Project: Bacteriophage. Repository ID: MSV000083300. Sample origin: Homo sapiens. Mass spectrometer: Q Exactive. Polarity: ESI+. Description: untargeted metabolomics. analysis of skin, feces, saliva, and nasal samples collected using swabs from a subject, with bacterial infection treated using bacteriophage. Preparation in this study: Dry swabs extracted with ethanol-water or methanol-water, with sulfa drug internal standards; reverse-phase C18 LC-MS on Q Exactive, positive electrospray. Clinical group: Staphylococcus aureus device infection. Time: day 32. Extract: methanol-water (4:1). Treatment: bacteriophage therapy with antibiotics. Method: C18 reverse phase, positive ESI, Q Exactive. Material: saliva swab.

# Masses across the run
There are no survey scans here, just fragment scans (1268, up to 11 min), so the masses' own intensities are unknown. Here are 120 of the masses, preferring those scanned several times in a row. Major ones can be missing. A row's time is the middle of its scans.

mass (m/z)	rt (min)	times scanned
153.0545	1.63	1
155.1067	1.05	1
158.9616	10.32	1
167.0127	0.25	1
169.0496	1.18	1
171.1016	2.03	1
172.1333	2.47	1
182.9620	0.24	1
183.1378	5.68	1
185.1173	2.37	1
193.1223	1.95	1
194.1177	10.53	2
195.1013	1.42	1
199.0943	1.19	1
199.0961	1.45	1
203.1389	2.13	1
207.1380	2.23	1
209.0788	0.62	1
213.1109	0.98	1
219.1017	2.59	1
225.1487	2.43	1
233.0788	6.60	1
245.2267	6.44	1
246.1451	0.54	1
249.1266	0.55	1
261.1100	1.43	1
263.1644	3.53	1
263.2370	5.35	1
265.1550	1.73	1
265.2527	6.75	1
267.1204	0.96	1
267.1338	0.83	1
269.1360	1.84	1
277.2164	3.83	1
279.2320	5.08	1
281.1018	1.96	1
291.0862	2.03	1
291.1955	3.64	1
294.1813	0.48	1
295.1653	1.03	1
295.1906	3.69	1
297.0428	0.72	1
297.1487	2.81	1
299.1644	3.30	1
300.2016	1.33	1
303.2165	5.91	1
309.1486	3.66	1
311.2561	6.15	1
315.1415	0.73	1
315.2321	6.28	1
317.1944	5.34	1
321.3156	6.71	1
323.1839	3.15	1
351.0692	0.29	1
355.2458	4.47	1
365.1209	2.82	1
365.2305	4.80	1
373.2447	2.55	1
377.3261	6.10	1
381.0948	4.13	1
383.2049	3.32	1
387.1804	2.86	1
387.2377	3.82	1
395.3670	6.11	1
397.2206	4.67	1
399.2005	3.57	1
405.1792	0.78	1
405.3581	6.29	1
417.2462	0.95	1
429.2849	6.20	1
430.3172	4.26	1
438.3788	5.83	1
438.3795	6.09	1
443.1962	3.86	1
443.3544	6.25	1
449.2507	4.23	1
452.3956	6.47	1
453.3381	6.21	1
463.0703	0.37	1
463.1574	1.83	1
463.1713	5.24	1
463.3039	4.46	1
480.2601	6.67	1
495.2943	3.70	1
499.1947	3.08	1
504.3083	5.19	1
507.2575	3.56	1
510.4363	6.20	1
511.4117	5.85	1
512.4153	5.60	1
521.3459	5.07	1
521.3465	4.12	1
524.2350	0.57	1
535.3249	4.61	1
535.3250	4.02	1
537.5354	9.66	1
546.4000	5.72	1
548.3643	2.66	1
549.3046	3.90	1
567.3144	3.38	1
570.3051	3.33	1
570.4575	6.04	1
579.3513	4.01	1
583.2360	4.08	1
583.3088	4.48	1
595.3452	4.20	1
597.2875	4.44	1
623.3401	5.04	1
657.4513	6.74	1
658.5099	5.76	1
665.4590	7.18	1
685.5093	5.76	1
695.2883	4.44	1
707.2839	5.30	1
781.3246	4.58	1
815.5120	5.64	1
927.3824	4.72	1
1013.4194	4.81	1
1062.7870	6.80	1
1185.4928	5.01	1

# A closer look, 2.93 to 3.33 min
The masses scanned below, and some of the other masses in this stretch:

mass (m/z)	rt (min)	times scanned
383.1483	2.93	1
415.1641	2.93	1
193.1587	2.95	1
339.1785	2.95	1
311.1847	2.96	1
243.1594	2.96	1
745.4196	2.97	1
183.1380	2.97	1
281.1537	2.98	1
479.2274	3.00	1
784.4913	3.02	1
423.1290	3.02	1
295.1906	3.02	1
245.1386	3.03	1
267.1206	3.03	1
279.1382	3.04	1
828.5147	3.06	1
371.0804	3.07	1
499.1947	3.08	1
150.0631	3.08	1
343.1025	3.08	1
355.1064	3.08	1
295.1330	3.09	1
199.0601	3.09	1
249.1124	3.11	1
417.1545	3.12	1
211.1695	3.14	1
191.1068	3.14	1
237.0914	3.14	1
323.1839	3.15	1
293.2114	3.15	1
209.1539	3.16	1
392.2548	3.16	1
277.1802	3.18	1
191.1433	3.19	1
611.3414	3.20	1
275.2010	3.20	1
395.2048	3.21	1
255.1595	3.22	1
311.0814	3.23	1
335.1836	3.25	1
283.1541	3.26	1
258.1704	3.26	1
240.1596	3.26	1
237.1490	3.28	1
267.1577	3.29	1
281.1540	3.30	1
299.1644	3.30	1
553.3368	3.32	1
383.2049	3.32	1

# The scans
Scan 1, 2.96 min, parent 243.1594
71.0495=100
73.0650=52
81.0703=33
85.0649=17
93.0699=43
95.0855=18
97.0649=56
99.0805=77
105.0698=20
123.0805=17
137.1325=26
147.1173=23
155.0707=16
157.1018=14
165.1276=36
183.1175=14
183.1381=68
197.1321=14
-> Losses from the precursor: C2H4O2 to 183.1381. By mass alone: 165.1276 C11H17O+, 155.0707 C8H11O3+, 137.1325 C10H17+, 123.0805 C8H11O+, 99.0805 C6H11O+, 97.0649 C6H9O+, 95.0855 C7H11+, 93.0699 C7H9+, 85.0649 C5H9O+, 81.0703 C6H9+, 73.0650 C4H9O+, 71.0495 C4H7O+. No confident formula. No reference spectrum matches.

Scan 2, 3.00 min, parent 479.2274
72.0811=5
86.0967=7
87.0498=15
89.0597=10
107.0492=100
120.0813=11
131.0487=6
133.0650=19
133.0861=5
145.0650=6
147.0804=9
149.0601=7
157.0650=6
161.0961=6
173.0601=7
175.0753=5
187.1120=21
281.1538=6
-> By mass alone: 120.0813 C8H10N+, 107.0492 C7H7O+, 89.0597 C4H9O2+, 86.0967 C5H12N+. No confident formula. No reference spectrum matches. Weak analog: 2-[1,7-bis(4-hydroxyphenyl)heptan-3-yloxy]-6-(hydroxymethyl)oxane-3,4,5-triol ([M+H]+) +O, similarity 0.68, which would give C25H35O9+.

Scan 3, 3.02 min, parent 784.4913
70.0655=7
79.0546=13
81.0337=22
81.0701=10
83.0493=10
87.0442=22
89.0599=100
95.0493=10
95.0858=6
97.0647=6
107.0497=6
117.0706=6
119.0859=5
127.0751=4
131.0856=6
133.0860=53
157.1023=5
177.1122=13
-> [M+NH4]+ of C34H70O18, probably HO-PEG17-OH, OCCOCCOCCOCCOCCOCCOCCOCCOCCOCCOCCOCCOCCOCCOCCOCCOCCO. A better scan would help confirm this.
Possible structures for C34H70O18 [M+NH4]+ (probability): 0.79 HO-PEG17-OH, OCCOCCOCCOCCOCCOCCOCCOCCOCCOCCOCCOCCOCCOCCOCCOCCOCCO; 0.21 none of these
Assigned peaks: 177.1122 C8H17O4+; 157.1023 C12H13+; 133.0860 C6H13O3+; 131.0856 C10H11+; 127.0751 C7H11O2+; 119.0859 C9H11+; 117.0706 C9H9+; 107.0497 C7H7O+; 97.0647 C6H9O+; 95.0858 C7H11+; 95.0493 C6H7O+; 89.0599 C4H9O2+; 87.0442 C4H7O2+; 83.0493 C5H7O+; 81.0701 C6H9+; 81.0337 C5H5O+; 79.0546 C6H7+

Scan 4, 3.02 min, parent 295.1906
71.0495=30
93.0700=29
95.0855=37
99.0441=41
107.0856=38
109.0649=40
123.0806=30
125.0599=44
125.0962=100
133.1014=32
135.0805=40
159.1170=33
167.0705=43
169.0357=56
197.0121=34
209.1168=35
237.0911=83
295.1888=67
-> By mass alone: 167.0705 C9H11O3+, 159.1170 C12H15+, 135.0805 C9H11O+, 133.1014 C10H13+, 125.0962 C8H13O+, 125.0599 C7H9O2+, 123.0806 C8H11O+, 109.0649 C7H9O+, 107.0856 C8H11+, 99.0441 C5H7O2+, 95.0855 C7H11+, 93.0700 C7H9+, 71.0495 C4H7O+. No confident formula. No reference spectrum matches.

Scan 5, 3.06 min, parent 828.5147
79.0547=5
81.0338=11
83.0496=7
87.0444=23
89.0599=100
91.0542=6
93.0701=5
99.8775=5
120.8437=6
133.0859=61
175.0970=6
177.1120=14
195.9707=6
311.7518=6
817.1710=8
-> Tentatively OCCOCCOCCOCCOCCOCCOCCOCCOCCOCCOCCOCCOCCOCCOCCOCCOCCOCCO (C36H74O19, [M+NH4]+). Likely class: Organooxygen compounds.
Possible structures for C36H74O19 [M+NH4]+ (probability): 0.67 OCCOCCOCCOCCOCCOCCOCCOCCOCCOCCOCCOCCOCCOCCOCCOCCOCCOCCO; 0.33 none of these
Assigned peaks: 177.1120 C8H17O4+; 175.0970 C8H15O4+; 133.0859 C6H13O3+; 93.0701 C7H9+; 91.0542 C7H7+; 89.0599 C4H9O2+; 87.0444 C4H7O2+; 83.0496 C5H7O+; 81.0338 C5H5O+; 79.0547 C6H7+

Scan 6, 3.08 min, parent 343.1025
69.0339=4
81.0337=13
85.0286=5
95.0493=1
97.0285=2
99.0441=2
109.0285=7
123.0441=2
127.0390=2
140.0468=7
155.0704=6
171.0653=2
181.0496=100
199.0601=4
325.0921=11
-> Tentatively COc1cc(C(=O)OCC2OC(O)C(O)C(O)C2O)cc(OC)c1O or a related isomer (C15H20O10, [M+H-H2O]+).
Assigned peaks: 325.0921 C15H17O8+ loss of H2O; 199.0601 C9H11O5+; 181.0496 C9H9O4+; 155.0704 C8H11O3+; 109.0285 C6H5O2+; 85.0286 C4H5O2+; 81.0337 C5H5O+; 69.0339 C4H5O+

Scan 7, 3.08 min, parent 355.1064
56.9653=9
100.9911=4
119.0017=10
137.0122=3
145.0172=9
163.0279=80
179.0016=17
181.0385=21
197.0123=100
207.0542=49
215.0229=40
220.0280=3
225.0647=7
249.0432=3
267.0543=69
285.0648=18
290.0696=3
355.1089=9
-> Likely metal adduct ion.

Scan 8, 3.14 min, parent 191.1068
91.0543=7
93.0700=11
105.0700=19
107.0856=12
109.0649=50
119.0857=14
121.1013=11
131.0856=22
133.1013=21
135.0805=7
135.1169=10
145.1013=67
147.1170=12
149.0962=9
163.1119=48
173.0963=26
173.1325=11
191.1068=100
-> Ion formula C12H15O2+; adduct and structure open.
Assigned peaks: 191.1068 C12H15O2+ (precursor); 173.0963 C12H13O+ loss of H2O; 163.1119 C11H15O+ loss of CO; 149.0962 C10H13O+ loss of C2H2O; 147.1170 C11H15+ loss of CO2; 145.1013 C11H13+ loss of CH2O2; 135.1169 C10H15+ loss of C2O2; 135.0805 C9H11O+ loss of C3H4O; 133.1013 C10H13+ loss of C2H2O2; 131.0856 C10H11+ loss of C2H4O2; 121.1013 C9H13+ loss of C3H2O2; 119.0857 C9H11+ loss of C3H4O2; 109.0649 C7H9O+ loss of C5H6O; 107.0856 C8H11+ loss of C4H4O2; 105.0700 C8H9+ loss of C4H6O2; 93.0700 C7H9+ loss of C5H6O2; 91.0543 C7H7+

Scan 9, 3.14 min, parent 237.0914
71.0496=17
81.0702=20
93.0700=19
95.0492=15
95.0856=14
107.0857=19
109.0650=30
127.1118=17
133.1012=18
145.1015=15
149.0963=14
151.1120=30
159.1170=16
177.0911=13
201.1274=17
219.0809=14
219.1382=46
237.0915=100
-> Ion formula C16H13O2+; adduct and structure open. A better scan would help confirm this.

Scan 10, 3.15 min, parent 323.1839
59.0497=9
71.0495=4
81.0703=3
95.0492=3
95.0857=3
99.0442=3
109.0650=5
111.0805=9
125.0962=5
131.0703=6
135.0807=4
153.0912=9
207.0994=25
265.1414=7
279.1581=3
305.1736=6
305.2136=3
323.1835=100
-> Losses from the precursor: H2O to 305.1736. By mass alone: 153.0912 C9H13O2+, 135.0807 C9H11O+, 131.0703 C6H11O3+, 125.0962 C8H13O+, 111.0805 C7H11O+, 109.0650 C7H9O+, 99.0442 C5H7O2+, 95.0857 C7H11+, 95.0492 C6H7O+, 81.0703 C6H9+, 71.0495 C4H7O+, 59.0497 C3H7O+. Formula candidates: C16H28NaO5+ 0.10. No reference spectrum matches.

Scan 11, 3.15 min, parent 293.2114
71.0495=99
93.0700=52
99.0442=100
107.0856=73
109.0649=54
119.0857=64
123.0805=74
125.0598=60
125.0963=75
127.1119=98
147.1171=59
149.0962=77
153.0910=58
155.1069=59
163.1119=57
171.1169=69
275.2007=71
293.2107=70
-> Ion formula C18H29O3+; adduct and structure open.
Assigned peaks: 293.2107 C18H29O3+ (precursor); 275.2007 C18H27O2+ loss of H2O; 163.1119 C11H15O+; 155.1069 C9H15O2+; 153.0910 C9H13O2+; 149.0962 C10H13O+; 147.1171 C11H15+; 127.1119 C8H15O+; 125.0963 C8H13O+; 125.0598 C7H9O2+; 123.0805 C8H11O+; 119.0857 C9H11+; 109.0649 C7H9O+; 107.0856 C8H11+; 99.0442 C5H7O2+; 93.0700 C7H9+; 71.0495 C4H7O+

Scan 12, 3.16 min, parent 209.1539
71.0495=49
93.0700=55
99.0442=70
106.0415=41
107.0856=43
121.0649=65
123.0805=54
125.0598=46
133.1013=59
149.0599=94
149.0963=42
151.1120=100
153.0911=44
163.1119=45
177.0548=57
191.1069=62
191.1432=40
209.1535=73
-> C13H21O2+; most likely C13H20O2 as [M+H]+. No structure assigned.
Possible structures for C13H20O2 [M+H]+ (probability): 0.06 hydroxy-beta-ionone, CC(=O)C=CC1=C(C)CC(O)CC1(C)C; 0.04 CC(=O)C=CC12OC1(C)CCCC2(C)C; 0.90 none of these
Assigned peaks: 209.1535 C13H21O2+ (precursor); 191.1432 C13H19O+ loss of H2O; 163.1119 C11H15O+ loss of C2H6O; 153.0911 C9H13O2+ loss of C4H8; 151.1120 C10H15O+ loss of C3H6O; 149.0963 C10H13O+ loss of C3H8O; 133.1013 C10H13+ loss of C3H8O2; 125.0598 C7H9O2+ loss of C6H12; 123.0805 C8H11O+ loss of C5H10O; 121.0649 C8H9O+ loss of C5H12O; 107.0856 C8H11+; 106.0415 C7H6O+•; 99.0442 C5H7O2+; 93.0700 C7H9+; 71.0495 C4H7O+

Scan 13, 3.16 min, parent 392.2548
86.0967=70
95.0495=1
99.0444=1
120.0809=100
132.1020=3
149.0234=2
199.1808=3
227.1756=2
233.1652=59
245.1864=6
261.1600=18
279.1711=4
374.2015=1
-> Tentatively Phe-Leu-Ile, CCC(C)C(NC(=O)C(CC(C)C)NC(=O)C(N)Cc1ccccc1)C(=O)O or a related isomer (C21H33N3O4, [M+H]+).
Assigned peaks: 261.1600 C15H21N2O2+; 245.1864 C12H25N2O3+; 233.1652 C14H21N2O+; 120.0809 C8H10N+; 86.0967 C5H12N+

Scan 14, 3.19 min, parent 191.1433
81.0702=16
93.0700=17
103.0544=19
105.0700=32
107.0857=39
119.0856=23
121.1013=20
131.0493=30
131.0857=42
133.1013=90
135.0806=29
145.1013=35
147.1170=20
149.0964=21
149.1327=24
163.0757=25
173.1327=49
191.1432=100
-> Ion formula C13H19O+; adduct and structure open.
Assigned peaks: 191.1432 C13H19O+ (precursor); 173.1327 C13H17+ loss of H2O; 149.1327 C11H17+ loss of C2H2O; 149.0964 C10H13O+ loss of C3H6; 147.1170 C11H15+ loss of C2H4O; 145.1013 C11H13+ loss of C2H6O; 135.0806 C9H11O+ loss of C4H8; 133.1013 C10H13+ loss of C3H6O; 131.0857 C10H11+ loss of C3H8O; 121.1013 C9H13+ loss of C4H6O; 119.0856 C9H11+ loss of C4H8O; 107.0857 C8H11+ loss of C5H8O; 105.0700 C8H9+ loss of C5H10O; 103.0544 C8H7+ loss of C5H12O; 93.0700 C7H9+ loss of C6H10O; 81.0702 C6H9+

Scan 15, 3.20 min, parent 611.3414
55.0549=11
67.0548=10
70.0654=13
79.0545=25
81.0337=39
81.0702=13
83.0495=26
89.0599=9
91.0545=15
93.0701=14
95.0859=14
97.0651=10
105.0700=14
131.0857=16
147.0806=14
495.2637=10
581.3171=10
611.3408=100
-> By mass alone: 131.0857 C10H11+, 105.0700 C8H9+, 97.0651 C6H9O+, 95.0859 C7H11+, 93.0701 C7H9+, 91.0545 C7H7+, 89.0599 C4H9O2+, 83.0495 C5H7O+, 81.0702 C6H9+, 81.0337 C5H5O+, 79.0545 C6H7+, 70.0654 C4H8N+, 67.0548 C5H7+. Often a marker: 91.0545 (benzyl or tropylium), 89.0599 (polyethylene glycol unit), 70.0654 (proline immonium); isomers are possible. No confident formula. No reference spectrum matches.

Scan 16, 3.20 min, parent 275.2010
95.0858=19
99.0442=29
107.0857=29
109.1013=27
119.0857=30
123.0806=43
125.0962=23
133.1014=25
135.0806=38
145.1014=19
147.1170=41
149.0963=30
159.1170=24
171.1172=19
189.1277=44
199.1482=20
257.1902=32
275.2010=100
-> Ion formula C18H27O2+; adduct and structure open.
Assigned peaks: 275.2010 C18H27O2+ (precursor); 257.1902 C18H25O+ loss of H2O; 199.1482 C15H19+ loss of C3H8O2; 189.1277 C13H17O+ loss of C5H10O; 171.1172 C13H15+; 159.1170 C12H15+; 149.0963 C10H13O+; 147.1170 C11H15+; 145.1014 C11H13+; 135.0806 C9H11O+; 133.1014 C10H13+; 125.0962 C8H13O+; 123.0806 C8H11O+; 119.0857 C9H11+; 109.1013 C8H13+; 107.0857 C8H11+; 99.0442 C5H7O2+; 95.0858 C7H11+

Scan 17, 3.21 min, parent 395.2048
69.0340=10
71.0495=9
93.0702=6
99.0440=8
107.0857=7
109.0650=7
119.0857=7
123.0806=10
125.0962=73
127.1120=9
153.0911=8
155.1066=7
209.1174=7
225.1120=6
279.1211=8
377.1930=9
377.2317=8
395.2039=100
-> By mass alone: 155.1066 C9H15O2+, 127.1120 C8H15O+, 125.0962 C8H13O+, 123.0806 C8H11O+, 119.0857 C9H11+, 109.0650 C7H9O+, 107.0857 C8H11+, 99.0440 C5H7O2+, 93.0702 C7H9+, 71.0495 C4H7O+, 69.0340 C4H5O+. Formula candidates: C19H32NaO7+ 0.34. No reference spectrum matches. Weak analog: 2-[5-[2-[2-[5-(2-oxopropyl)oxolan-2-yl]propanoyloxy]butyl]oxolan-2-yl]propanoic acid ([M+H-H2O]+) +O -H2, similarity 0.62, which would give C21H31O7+.

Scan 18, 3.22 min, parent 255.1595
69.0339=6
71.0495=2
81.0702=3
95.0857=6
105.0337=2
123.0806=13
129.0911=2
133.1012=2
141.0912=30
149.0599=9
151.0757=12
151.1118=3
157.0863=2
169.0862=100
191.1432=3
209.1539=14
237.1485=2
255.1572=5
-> Ion formula C14H23O4+; adduct and structure open.
Assigned peaks: 255.1572 C14H23O4+ (precursor); 209.1539 C13H21O2+ loss of CH2O2; 169.0862 C9H13O3+ loss of C5H10O; 151.0757 C9H11O2+; 141.0912 C8H13O2+; 123.0806 C8H11O+; 95.0857 C7H11+; 69.0339 C4H5O+

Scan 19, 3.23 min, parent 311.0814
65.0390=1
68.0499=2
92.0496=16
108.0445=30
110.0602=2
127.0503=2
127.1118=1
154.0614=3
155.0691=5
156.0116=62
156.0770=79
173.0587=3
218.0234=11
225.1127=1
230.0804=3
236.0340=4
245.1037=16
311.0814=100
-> Putatively Sulfadimethoxine (C12H14N4O4S, [M+H]+): COc1cc(NS(=O)(=O)c2ccc(N)cc2)nc(OC)n1 Ambiguous: Sulfadoxine (COc1ncnc(NS(=O)(=O)c2ccc(N)cc2)c1OC) fits too.
Assigned peaks: 311.0814 C12H15N4O4S+ (precursor); 245.1037 C12H13N4O2+ loss of H2O2S; 218.0234 C6H8N3O4S+ loss of C6H7N; 156.0770 C6H10N3O2+; 156.0116 C6H6NO2S+; 154.0614 C6H8N3O2+; 127.0503 C5H7N2O2+; 110.0602 C6H8NO+; 108.0445 C6H6NO+; 92.0496 C6H6N+; 65.0390 C5H5+

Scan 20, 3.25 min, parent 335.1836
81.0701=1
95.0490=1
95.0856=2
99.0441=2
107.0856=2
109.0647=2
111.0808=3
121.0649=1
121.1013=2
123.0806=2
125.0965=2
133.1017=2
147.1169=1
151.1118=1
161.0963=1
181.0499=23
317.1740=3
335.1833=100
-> Ion formula probably C17H28NaO5+. The call may need more than this one scan.
Assigned peaks: 335.1833 C17H28NaO5+ (precursor); 181.0499 C9H9O4+; 161.0963 C11H13O+; 151.1118 C10H15O+; 147.1169 C11H15+; 133.1017 C10H13+; 125.0965 C8H13O+; 123.0806 C8H11O+; 121.1013 C9H13+; 121.0649 C8H9O+; 111.0808 C7H11O+; 109.0647 C7H9O+; 107.0856 C8H11+; 99.0441 C5H7O2+; 95.0856 C7H11+; 95.0490 C6H7O+; 81.0701 C6H9+

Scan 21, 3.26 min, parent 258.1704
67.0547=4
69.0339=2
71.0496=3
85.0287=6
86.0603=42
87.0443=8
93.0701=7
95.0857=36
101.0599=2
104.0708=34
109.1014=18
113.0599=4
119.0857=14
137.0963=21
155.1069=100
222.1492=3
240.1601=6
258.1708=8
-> C13H24NO4+; most likely C13H23NO4 as [M+H]+. No structure assigned.
Assigned peaks: 258.1708 C13H24NO4+ (precursor); 240.1601 C13H22NO3+ loss of H2O; 155.1069 C9H15O2+; 137.0963 C9H13O+; 119.0857 C9H11+; 113.0599 C6H9O2+; 109.1014 C8H13+; 104.0708 C4H10NO2+; 95.0857 C7H11+; 93.0701 C7H9+; 87.0443 C4H7O2+; 86.0603 C4H8NO+; 85.0287 C4H5O2+; 67.0547 C5H7+

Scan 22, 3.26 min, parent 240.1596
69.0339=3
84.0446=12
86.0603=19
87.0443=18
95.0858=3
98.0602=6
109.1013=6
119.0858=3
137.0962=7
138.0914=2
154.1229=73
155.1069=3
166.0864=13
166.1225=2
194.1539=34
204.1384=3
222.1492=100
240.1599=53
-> Comes out with scan 21, and together they fit one molecule, C13H23NO4, as [M+H]+ there and [M+H-H2O]+ here. The ion is then C13H22NO3+.
Assigned peaks: 240.1599 C13H22NO3+ (precursor); 222.1492 C13H20NO2+ loss of H2O; 194.1539 C12H20NO+ loss of CH2O2; 166.0864 C9H12NO2+ loss of C4H10O; 154.1229 C9H16NO+ loss of C4H6O2; 137.0962 C9H13O+; 109.1013 C8H13+; 98.0602 C5H8NO+; 87.0443 C4H7O2+; 86.0603 C4H8NO+; 84.0446 C4H6NO+

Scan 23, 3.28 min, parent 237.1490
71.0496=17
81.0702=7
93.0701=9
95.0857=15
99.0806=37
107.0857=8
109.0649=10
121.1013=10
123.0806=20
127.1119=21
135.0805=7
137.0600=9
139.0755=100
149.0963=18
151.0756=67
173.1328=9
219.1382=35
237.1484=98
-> Ion formula C14H21O3+; adduct and structure open.
Assigned peaks: 237.1484 C14H21O3+ (precursor); 219.1382 C14H19O2+ loss of H2O; 173.1328 C13H17+ loss of CH2O2 + H2O; 151.0756 C9H11O2+ loss of C5H10O; 149.0963 C10H13O+ loss of C4H8O2; 139.0755 C8H11O2+ loss of C6H10O; 137.0600 C8H9O2+; 135.0805 C9H11O+; 127.1119 C8H15O+; 123.0806 C8H11O+; 121.1013 C9H13+; 109.0649 C7H9O+; 107.0857 C8H11+; 99.0806 C6H11O+; 95.0857 C7H11+; 93.0701 C7H9+; 81.0702 C6H9+; 71.0496 C4H7O+

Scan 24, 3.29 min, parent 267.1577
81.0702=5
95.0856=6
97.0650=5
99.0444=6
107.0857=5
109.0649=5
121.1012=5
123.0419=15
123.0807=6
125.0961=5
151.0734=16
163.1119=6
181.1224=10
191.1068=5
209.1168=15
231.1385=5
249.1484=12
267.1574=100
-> Losses from the precursor: H2O to 249.1484. By mass alone: 163.1119 C11H15O+, 125.0961 C8H13O+, 123.0807 C8H11O+, 121.1012 C9H13+, 109.0649 C7H9O+, 107.0857 C8H11+, 99.0444 C5H7O2+, 97.0650 C6H9O+, 95.0856 C7H11+, 81.0702 C6H9+. Formula candidates: C13H24NaO4+ 0.10. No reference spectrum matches.

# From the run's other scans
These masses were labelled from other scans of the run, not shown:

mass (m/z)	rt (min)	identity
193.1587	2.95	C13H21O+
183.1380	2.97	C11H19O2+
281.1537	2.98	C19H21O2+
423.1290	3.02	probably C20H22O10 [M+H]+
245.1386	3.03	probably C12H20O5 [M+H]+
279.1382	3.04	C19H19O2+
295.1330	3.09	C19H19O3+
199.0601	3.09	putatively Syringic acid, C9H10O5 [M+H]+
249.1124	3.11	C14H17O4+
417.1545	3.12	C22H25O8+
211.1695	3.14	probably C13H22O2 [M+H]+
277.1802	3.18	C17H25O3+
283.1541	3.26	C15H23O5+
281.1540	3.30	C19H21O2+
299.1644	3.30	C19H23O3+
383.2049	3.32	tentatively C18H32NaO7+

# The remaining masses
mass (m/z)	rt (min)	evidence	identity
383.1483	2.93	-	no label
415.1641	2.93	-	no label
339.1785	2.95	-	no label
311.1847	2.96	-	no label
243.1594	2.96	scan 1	no label
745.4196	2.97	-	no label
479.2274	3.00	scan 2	no label
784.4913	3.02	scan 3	likely HO-PEG17-OH, C34H70O18 [M+NH4]+, usually a lab contaminant
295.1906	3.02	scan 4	no label
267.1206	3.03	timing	probably [M+Na]+ of the molecule that gives 245.1386 (C12H20O5)
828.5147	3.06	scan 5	tentatively OCCOCCOCCOCCOCCOCCOCCOCCOCCOCCOCCOCCOCCOCCOCCOCCOCCOCCO, C36H74O19 [M+NH4]+, usually a lab contaminant
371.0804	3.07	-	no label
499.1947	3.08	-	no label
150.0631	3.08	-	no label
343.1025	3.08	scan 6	tentatively COc1cc(C(=O)OCC2OC(O)C(O)C(O)C2O)cc(OC)c1O or an isomer, C15H20O10 [M+H-H2O]+
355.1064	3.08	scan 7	probably a metal adduct ion
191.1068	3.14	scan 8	C12H15O2+
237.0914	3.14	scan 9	probably C16H13O2+
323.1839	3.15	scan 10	no label
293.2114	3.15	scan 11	C18H29O3+
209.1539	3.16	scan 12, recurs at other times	probably C13H20O2 [M+H]+ (perhaps background, or a peak's tail)
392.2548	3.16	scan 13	tentatively Phe-Leu-Ile or an isomer, C21H33N3O4 [M+H]+
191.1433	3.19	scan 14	C13H19O+
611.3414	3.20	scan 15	no label
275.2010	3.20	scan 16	C18H27O2+
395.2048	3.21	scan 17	no label
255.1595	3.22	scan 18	C14H23O4+
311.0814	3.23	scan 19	putatively Sulfadimethoxine or an isomer, C12H14N4O4S [M+H]+, often an added standard
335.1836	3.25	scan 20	tentatively C17H28NaO5+
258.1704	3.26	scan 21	probably C13H23NO4 [M+H]+
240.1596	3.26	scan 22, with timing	probably [M+H-H2O]+ of the molecule that gives 258.1704 (C13H23NO4)
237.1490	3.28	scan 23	C14H21O3+
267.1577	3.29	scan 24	no label
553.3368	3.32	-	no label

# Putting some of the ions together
- At 3.03 min, 2 masses probably come from one molecule, C12H20O5: 245.1386 [M+H]+ and 267.1206 [M+Na]+.
- At 3.26 min, 2 masses probably come from one molecule, C13H23NO4: 258.1704 [M+H]+ and 240.1596 [M+H-H2O]+.